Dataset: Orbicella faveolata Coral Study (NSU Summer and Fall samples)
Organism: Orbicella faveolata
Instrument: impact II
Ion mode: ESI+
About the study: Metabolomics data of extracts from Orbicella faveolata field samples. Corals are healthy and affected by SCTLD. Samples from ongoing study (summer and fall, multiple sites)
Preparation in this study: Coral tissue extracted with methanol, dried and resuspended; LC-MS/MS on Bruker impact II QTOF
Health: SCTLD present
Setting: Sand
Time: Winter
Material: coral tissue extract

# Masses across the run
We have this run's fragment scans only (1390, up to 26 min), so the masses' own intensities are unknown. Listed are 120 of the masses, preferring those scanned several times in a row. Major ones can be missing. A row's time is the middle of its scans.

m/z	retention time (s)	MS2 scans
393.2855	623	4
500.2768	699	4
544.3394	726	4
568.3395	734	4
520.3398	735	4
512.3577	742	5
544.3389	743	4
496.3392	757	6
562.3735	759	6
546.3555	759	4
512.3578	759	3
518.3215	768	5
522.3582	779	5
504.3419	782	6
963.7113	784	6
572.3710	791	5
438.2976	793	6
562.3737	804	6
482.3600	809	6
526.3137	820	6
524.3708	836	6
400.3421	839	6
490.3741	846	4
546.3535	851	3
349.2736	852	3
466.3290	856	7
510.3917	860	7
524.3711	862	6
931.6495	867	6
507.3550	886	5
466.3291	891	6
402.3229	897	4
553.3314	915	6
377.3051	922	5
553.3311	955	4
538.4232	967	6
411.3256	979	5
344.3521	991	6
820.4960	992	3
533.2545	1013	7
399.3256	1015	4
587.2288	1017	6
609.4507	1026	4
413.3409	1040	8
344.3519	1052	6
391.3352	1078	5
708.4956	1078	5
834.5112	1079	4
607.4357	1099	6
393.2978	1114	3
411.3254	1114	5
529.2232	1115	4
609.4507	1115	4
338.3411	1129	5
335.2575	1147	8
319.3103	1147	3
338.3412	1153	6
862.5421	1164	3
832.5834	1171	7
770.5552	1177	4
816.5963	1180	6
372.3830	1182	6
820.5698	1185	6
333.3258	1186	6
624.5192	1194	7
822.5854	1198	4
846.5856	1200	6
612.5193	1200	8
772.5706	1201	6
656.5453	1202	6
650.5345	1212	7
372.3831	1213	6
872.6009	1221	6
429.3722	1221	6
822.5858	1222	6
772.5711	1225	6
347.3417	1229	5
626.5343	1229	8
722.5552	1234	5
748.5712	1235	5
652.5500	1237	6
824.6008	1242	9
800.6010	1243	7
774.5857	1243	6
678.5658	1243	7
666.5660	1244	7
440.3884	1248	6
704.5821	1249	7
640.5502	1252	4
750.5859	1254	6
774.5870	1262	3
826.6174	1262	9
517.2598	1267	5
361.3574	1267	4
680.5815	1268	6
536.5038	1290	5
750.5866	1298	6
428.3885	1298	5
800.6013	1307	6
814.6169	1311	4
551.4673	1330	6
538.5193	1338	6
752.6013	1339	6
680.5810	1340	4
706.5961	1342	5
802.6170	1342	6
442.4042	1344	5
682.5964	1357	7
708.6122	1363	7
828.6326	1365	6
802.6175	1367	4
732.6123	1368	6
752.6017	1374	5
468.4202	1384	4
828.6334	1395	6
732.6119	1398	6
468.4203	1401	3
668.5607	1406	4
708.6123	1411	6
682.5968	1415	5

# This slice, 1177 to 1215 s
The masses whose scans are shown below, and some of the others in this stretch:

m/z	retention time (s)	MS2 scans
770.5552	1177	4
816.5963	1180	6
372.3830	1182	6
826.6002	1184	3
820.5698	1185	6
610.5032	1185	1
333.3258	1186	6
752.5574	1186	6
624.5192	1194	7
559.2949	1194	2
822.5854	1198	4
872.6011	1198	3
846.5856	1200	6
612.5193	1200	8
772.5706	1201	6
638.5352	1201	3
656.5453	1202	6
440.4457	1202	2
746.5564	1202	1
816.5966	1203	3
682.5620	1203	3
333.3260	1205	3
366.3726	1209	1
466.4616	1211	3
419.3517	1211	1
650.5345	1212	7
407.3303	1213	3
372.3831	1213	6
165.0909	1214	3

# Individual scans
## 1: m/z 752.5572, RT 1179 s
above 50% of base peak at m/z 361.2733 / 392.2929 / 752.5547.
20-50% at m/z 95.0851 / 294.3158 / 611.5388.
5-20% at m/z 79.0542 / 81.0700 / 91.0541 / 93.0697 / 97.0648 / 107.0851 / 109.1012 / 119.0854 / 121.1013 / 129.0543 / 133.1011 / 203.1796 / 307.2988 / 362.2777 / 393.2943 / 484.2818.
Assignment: Precursor ion composition C43H79NO7P+; no structure assigned.
Peaks: 79.0542: C6H7+ | 81.0700: C6H9+ | 91.0541: C7H7+ | 93.0697: C7H9+ | 95.0851: C7H11+ | 97.0648: C6H9O+ | 107.0851: C8H11+ | 109.1012: C8H13+ | 119.0854: C9H11+ | 121.1013: C9H13+ | 129.0543: C6H9O3+ | 133.1011: C10H13+ | 203.1796: C15H23+ | 294.3158: C20H40N+ | 361.2733: C23H37O3+ | 392.2929: C20H43NO4P+ | 484.2818: C25H43NO6P+ | 611.5388: C41H71O3+ | 752.5547: C43H79NO7P+ precursor

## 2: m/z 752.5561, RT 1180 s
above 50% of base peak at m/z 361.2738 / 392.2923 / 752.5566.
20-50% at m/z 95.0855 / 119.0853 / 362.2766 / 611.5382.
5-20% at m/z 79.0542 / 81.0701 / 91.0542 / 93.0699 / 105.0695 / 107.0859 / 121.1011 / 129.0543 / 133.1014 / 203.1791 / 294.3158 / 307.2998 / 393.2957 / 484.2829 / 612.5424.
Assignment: The ion is C43H79NO7P+. Likely class: Glycerophospholipids.
Peaks: 79.0542: C6H7+ | 81.0701: C6H9+ | 91.0542: C7H7+ | 93.0699: C7H9+ | 95.0855: C7H11+ | 105.0695: C8H9+ | 107.0859: C8H11+ | 119.0853: C9H11+ | 121.1011: C9H13+ | 129.0543: C6H9O3+ | 133.1014: C10H13+ | 203.1791: C15H23+ | 294.3158: C20H40N+ | 307.2998: C21H39O+ | 361.2738: C23H37O3+ | 392.2923: C20H43NO4P+ | 484.2829: C25H43NO6P+ | 752.5566: C43H79NO7P+ precursor

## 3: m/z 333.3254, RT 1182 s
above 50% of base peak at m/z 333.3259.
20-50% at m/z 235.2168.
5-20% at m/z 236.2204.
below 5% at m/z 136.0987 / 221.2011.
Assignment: The ion is C22H41N2+.
Peaks: 221.2011: C14H25N2+ | 235.2168: C15H27N2+ | 333.3259: C22H41N2+ precursor

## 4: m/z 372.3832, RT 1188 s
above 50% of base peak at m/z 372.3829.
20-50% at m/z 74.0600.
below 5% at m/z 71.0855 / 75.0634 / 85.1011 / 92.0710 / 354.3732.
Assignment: C23H50NO2+; most likely C23H49NO2 as [M+H]+. No structure assigned.
Peaks: 71.0855: C5H11+ | 74.0600: C3H8NO+ | 85.1011: C6H13+ | 92.0710: C3H10NO2+ | 354.3732: C23H48NO+ | 372.3829: C23H50NO2+ precursor

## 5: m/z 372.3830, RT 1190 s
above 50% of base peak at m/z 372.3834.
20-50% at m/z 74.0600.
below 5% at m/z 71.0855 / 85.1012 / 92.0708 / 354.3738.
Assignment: C23H50NO2+; most likely C23H49NO2 as [M+H]+. No structure assigned.
Peaks: 71.0855: C5H11+ | 74.0600: C3H8NO+ | 85.1012: C6H13+ | 92.0708: C3H10NO2+ | 372.3834: C23H50NO2+ precursor

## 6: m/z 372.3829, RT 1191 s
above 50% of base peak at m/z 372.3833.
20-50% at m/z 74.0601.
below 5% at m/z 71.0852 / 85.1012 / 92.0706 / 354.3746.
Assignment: C23H50NO2+; most likely C23H49NO2 as [M+H]+. No structure assigned.
Peaks: 71.0852: C5H11+ | 74.0601: C3H8NO+ | 85.1012: C6H13+ | 92.0706: C3H10NO2+ | 372.3833: C23H50NO2+ precursor

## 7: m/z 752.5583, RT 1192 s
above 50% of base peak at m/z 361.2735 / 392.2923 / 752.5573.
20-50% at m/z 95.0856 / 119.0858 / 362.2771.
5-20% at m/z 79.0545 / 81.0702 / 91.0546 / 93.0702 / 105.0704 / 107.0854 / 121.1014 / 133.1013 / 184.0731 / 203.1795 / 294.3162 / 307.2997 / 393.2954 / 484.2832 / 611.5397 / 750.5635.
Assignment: The ion is C43H79NO7P+. Likely class: Glycerophospholipids.
Peaks: 79.0545: C6H7+ | 81.0702: C6H9+ | 91.0546: C7H7+ | 93.0702: C7H9+ | 95.0856: C7H11+ | 105.0704: C8H9+ | 107.0854: C8H11+ | 119.0858: C9H11+ | 121.1014: C9H13+ | 133.1013: C10H13+ | 184.0731: C5H15NO4P+ | 203.1795: C15H23+ | 294.3162: C20H40N+ | 307.2997: C21H39O+ | 361.2735: C23H37O3+ | 392.2923: C20H43NO4P+ | 484.2832: C25H43NO6P+ | 611.5397: C41H71O3+ | 752.5573: C43H79NO7P+ precursor

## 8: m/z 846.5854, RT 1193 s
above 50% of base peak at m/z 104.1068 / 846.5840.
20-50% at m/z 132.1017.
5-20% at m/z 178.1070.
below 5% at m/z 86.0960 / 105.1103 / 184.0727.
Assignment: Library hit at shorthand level: DGCC 42:11 | C52H79NO8 | [M+H]+. Class: DGCC betaine lipid.
Peaks: 104.1068: C5H14NO+ | 132.1017: C6H14NO2+ | 178.1070: C7H16NO4+ | 846.5840: C52H80NO8+ precursor

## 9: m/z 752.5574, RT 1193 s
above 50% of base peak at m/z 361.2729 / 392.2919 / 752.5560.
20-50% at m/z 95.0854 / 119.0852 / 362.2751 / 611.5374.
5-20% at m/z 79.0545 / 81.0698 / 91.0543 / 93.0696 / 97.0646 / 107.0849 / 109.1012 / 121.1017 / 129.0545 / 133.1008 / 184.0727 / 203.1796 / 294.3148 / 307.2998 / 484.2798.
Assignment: The ion is C43H79NO7P+. Likely class: Glycerophospholipids.
Peaks: 79.0545: C6H7+ | 81.0698: C6H9+ | 91.0543: C7H7+ | 93.0696: C7H9+ | 95.0854: C7H11+ | 97.0646: C6H9O+ | 107.0849: C8H11+ | 109.1012: C8H13+ | 119.0852: C9H11+ | 121.1017: C9H13+ | 129.0545: C6H9O3+ | 133.1008: C10H13+ | 184.0727: C5H15NO4P+ | 203.1796: C15H23+ | 307.2998: C21H39O+ | 361.2729: C23H37O3+ | 392.2919: C20H43NO4P+ | 752.5560: C43H79NO7P+ precursor

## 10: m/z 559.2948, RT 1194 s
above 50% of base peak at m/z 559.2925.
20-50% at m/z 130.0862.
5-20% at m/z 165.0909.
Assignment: Ion formula probably C33H45NaO4P+. Another ion of the same compound would help confirm this.

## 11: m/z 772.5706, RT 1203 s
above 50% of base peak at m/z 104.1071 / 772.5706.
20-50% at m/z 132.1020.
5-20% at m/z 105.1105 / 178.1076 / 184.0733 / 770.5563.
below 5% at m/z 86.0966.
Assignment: Ion formula probably C46H78NO8+.
Peaks: 86.0966: C5H12N+ | 104.1071: C5H14NO+ | 132.1020: C6H14NO2+ | 178.1076: C7H16NO4+ | 772.5706: C46H78NO8+ precursor

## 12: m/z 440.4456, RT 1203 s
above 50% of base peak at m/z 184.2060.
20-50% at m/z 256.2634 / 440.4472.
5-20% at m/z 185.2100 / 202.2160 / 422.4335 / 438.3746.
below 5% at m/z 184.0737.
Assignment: C28H58NO2+; most likely C28H57NO2 as [M+H]+. No structure assigned.
Peaks: 184.2060: C12H26N+ | 202.2160: C12H28NO+ | 256.2634: C16H34NO+ | 440.4472: C28H58NO2+ precursor

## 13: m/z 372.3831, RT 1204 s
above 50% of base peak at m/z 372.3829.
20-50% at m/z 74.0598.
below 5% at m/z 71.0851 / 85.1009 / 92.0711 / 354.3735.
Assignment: C23H50NO2+; most likely C23H49NO2 as [M+H]+. No structure assigned.
Peaks: 74.0598: C3H8NO+ | 85.1009: C6H13+ | 92.0711: C3H10NO2+ | 354.3735: C23H48NO+ | 372.3829: C23H50NO2+ precursor

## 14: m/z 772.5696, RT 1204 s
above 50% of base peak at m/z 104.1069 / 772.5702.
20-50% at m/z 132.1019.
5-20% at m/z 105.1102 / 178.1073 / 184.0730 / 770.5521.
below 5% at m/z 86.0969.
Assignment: Ion formula probably C46H78NO8+.
Peaks: 86.0969: C5H12N+ | 104.1069: C5H14NO+ | 132.1019: C6H14NO2+ | 178.1073: C7H16NO4+ | 772.5702: C46H78NO8+ precursor

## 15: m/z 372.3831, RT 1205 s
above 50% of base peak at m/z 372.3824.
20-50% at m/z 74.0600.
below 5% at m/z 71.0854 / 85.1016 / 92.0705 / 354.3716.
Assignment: C23H50NO2+; most likely C23H49NO2 as [M+H]+. No structure assigned.
Peaks: 71.0854: C5H11+ | 74.0600: C3H8NO+ | 85.1016: C6H13+ | 92.0705: C3H10NO2+ | 372.3824: C23H50NO2+ precursor

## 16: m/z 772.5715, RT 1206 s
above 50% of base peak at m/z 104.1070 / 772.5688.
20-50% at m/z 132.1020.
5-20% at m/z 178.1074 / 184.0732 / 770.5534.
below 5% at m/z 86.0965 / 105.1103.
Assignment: Ion formula probably C46H78NO8+.
Peaks: 104.1070: C5H14NO+ | 132.1020: C6H14NO2+ | 178.1074: C7H16NO4+ | 772.5688: C46H78NO8+ precursor

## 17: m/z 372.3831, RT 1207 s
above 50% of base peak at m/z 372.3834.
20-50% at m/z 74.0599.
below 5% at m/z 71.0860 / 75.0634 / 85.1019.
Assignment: C23H50NO2+; most likely C23H49NO2 as [M+H]+. No structure assigned.
Peaks: 71.0860: C5H11+ | 74.0599: C3H8NO+ | 85.1019: C6H13+ | 372.3834: C23H50NO2+ precursor

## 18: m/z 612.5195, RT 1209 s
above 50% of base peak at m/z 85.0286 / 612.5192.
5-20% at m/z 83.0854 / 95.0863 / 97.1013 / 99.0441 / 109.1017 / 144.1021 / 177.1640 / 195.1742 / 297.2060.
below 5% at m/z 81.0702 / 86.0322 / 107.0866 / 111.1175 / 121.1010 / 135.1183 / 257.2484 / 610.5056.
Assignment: Precursor ion composition C36H70NO6+; no structure assigned.
Peaks: 81.0702: C6H9+ | 83.0854: C6H11+ | 85.0286: C4H5O2+ | 95.0863: C7H11+ | 97.1013: C7H13+ | 99.0441: C5H7O2+ | 109.1017: C8H13+ | 121.1010: C9H13+ | 177.1640: C13H21+ | 195.1742: C13H23O+ | 297.2060: C17H29O4+ | 612.5192: C36H70NO6+ precursor

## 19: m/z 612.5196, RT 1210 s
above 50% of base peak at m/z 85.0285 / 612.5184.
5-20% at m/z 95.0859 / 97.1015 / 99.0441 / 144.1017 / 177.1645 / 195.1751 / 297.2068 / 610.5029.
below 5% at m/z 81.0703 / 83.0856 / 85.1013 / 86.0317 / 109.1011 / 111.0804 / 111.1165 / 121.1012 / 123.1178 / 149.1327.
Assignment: Level 4: C36H70NO6+.
Peaks: 81.0703: C6H9+ | 83.0856: C6H11+ | 85.0285: C4H5O2+ | 95.0859: C7H11+ | 97.1015: C7H13+ | 99.0441: C5H7O2+ | 109.1011: C8H13+ | 111.1165: C8H15+ | 121.1012: C9H13+ | 177.1645: C13H21+ | 195.1751: C13H23O+ | 297.2068: C17H29O4+ | 612.5184: C36H70NO6+ precursor

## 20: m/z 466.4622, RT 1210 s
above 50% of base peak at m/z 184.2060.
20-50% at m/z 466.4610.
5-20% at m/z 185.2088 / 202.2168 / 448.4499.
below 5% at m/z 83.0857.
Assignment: The ion is C30H60NO2+. Likely class: Fatty Acyls.
Peaks: 83.0857: C6H11+ | 184.2060: C12H26N+ | 202.2168: C12H28NO+ | 466.4610: C30H60NO2+ precursor

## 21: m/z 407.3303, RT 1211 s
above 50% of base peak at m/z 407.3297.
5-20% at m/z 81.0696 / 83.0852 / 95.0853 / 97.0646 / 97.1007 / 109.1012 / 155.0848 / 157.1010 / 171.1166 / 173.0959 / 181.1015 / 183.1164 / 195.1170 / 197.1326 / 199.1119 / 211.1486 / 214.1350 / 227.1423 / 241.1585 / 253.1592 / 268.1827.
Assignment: Low-mass fragments fit 171.1166 C13H15+, 157.1010 C12H13+, 109.1012 C8H13+, 97.1007 C7H13+, 97.0646 C6H9O+, 95.0853 C7H11+, 83.0852 C6H11+, 81.0696 C6H9+.

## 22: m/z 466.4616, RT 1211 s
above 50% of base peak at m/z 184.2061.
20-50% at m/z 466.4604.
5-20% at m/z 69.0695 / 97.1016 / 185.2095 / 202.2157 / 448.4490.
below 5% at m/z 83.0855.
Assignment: The ion is C30H60NO2+. Likely class: Fatty Acyls.
Peaks: 69.0695: C5H9+ | 97.1016: C7H13+ | 184.2061: C12H26N+ | 466.4604: C30H60NO2+ precursor

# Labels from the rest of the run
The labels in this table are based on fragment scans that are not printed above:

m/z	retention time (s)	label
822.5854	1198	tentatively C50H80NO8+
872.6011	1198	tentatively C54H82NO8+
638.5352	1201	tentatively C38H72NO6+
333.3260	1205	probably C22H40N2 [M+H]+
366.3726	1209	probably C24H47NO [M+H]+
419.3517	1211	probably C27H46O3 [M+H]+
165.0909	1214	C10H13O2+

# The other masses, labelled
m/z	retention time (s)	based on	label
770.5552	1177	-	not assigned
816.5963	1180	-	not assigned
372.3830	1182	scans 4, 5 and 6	probably C23H49NO2 [M+H]+
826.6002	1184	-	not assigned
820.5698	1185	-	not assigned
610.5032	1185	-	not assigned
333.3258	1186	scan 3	C22H41N2+
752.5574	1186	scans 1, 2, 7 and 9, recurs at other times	C43H79NO7P+ (perhaps background, or a peak's tail)
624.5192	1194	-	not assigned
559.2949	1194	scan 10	tentatively C33H45NaO4P+
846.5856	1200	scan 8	putatively DGCC 42:11, C52H79NO8 [M+H]+
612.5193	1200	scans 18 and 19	C36H70NO6+
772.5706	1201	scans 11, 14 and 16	tentatively C46H78NO8+
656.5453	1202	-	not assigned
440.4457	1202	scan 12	probably C28H57NO2 [M+H]+
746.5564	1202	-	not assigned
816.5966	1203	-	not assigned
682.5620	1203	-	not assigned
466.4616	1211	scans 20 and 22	C30H60NO2+
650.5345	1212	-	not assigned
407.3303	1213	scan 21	not assigned
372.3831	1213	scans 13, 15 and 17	probably C23H49NO2 [M+H]+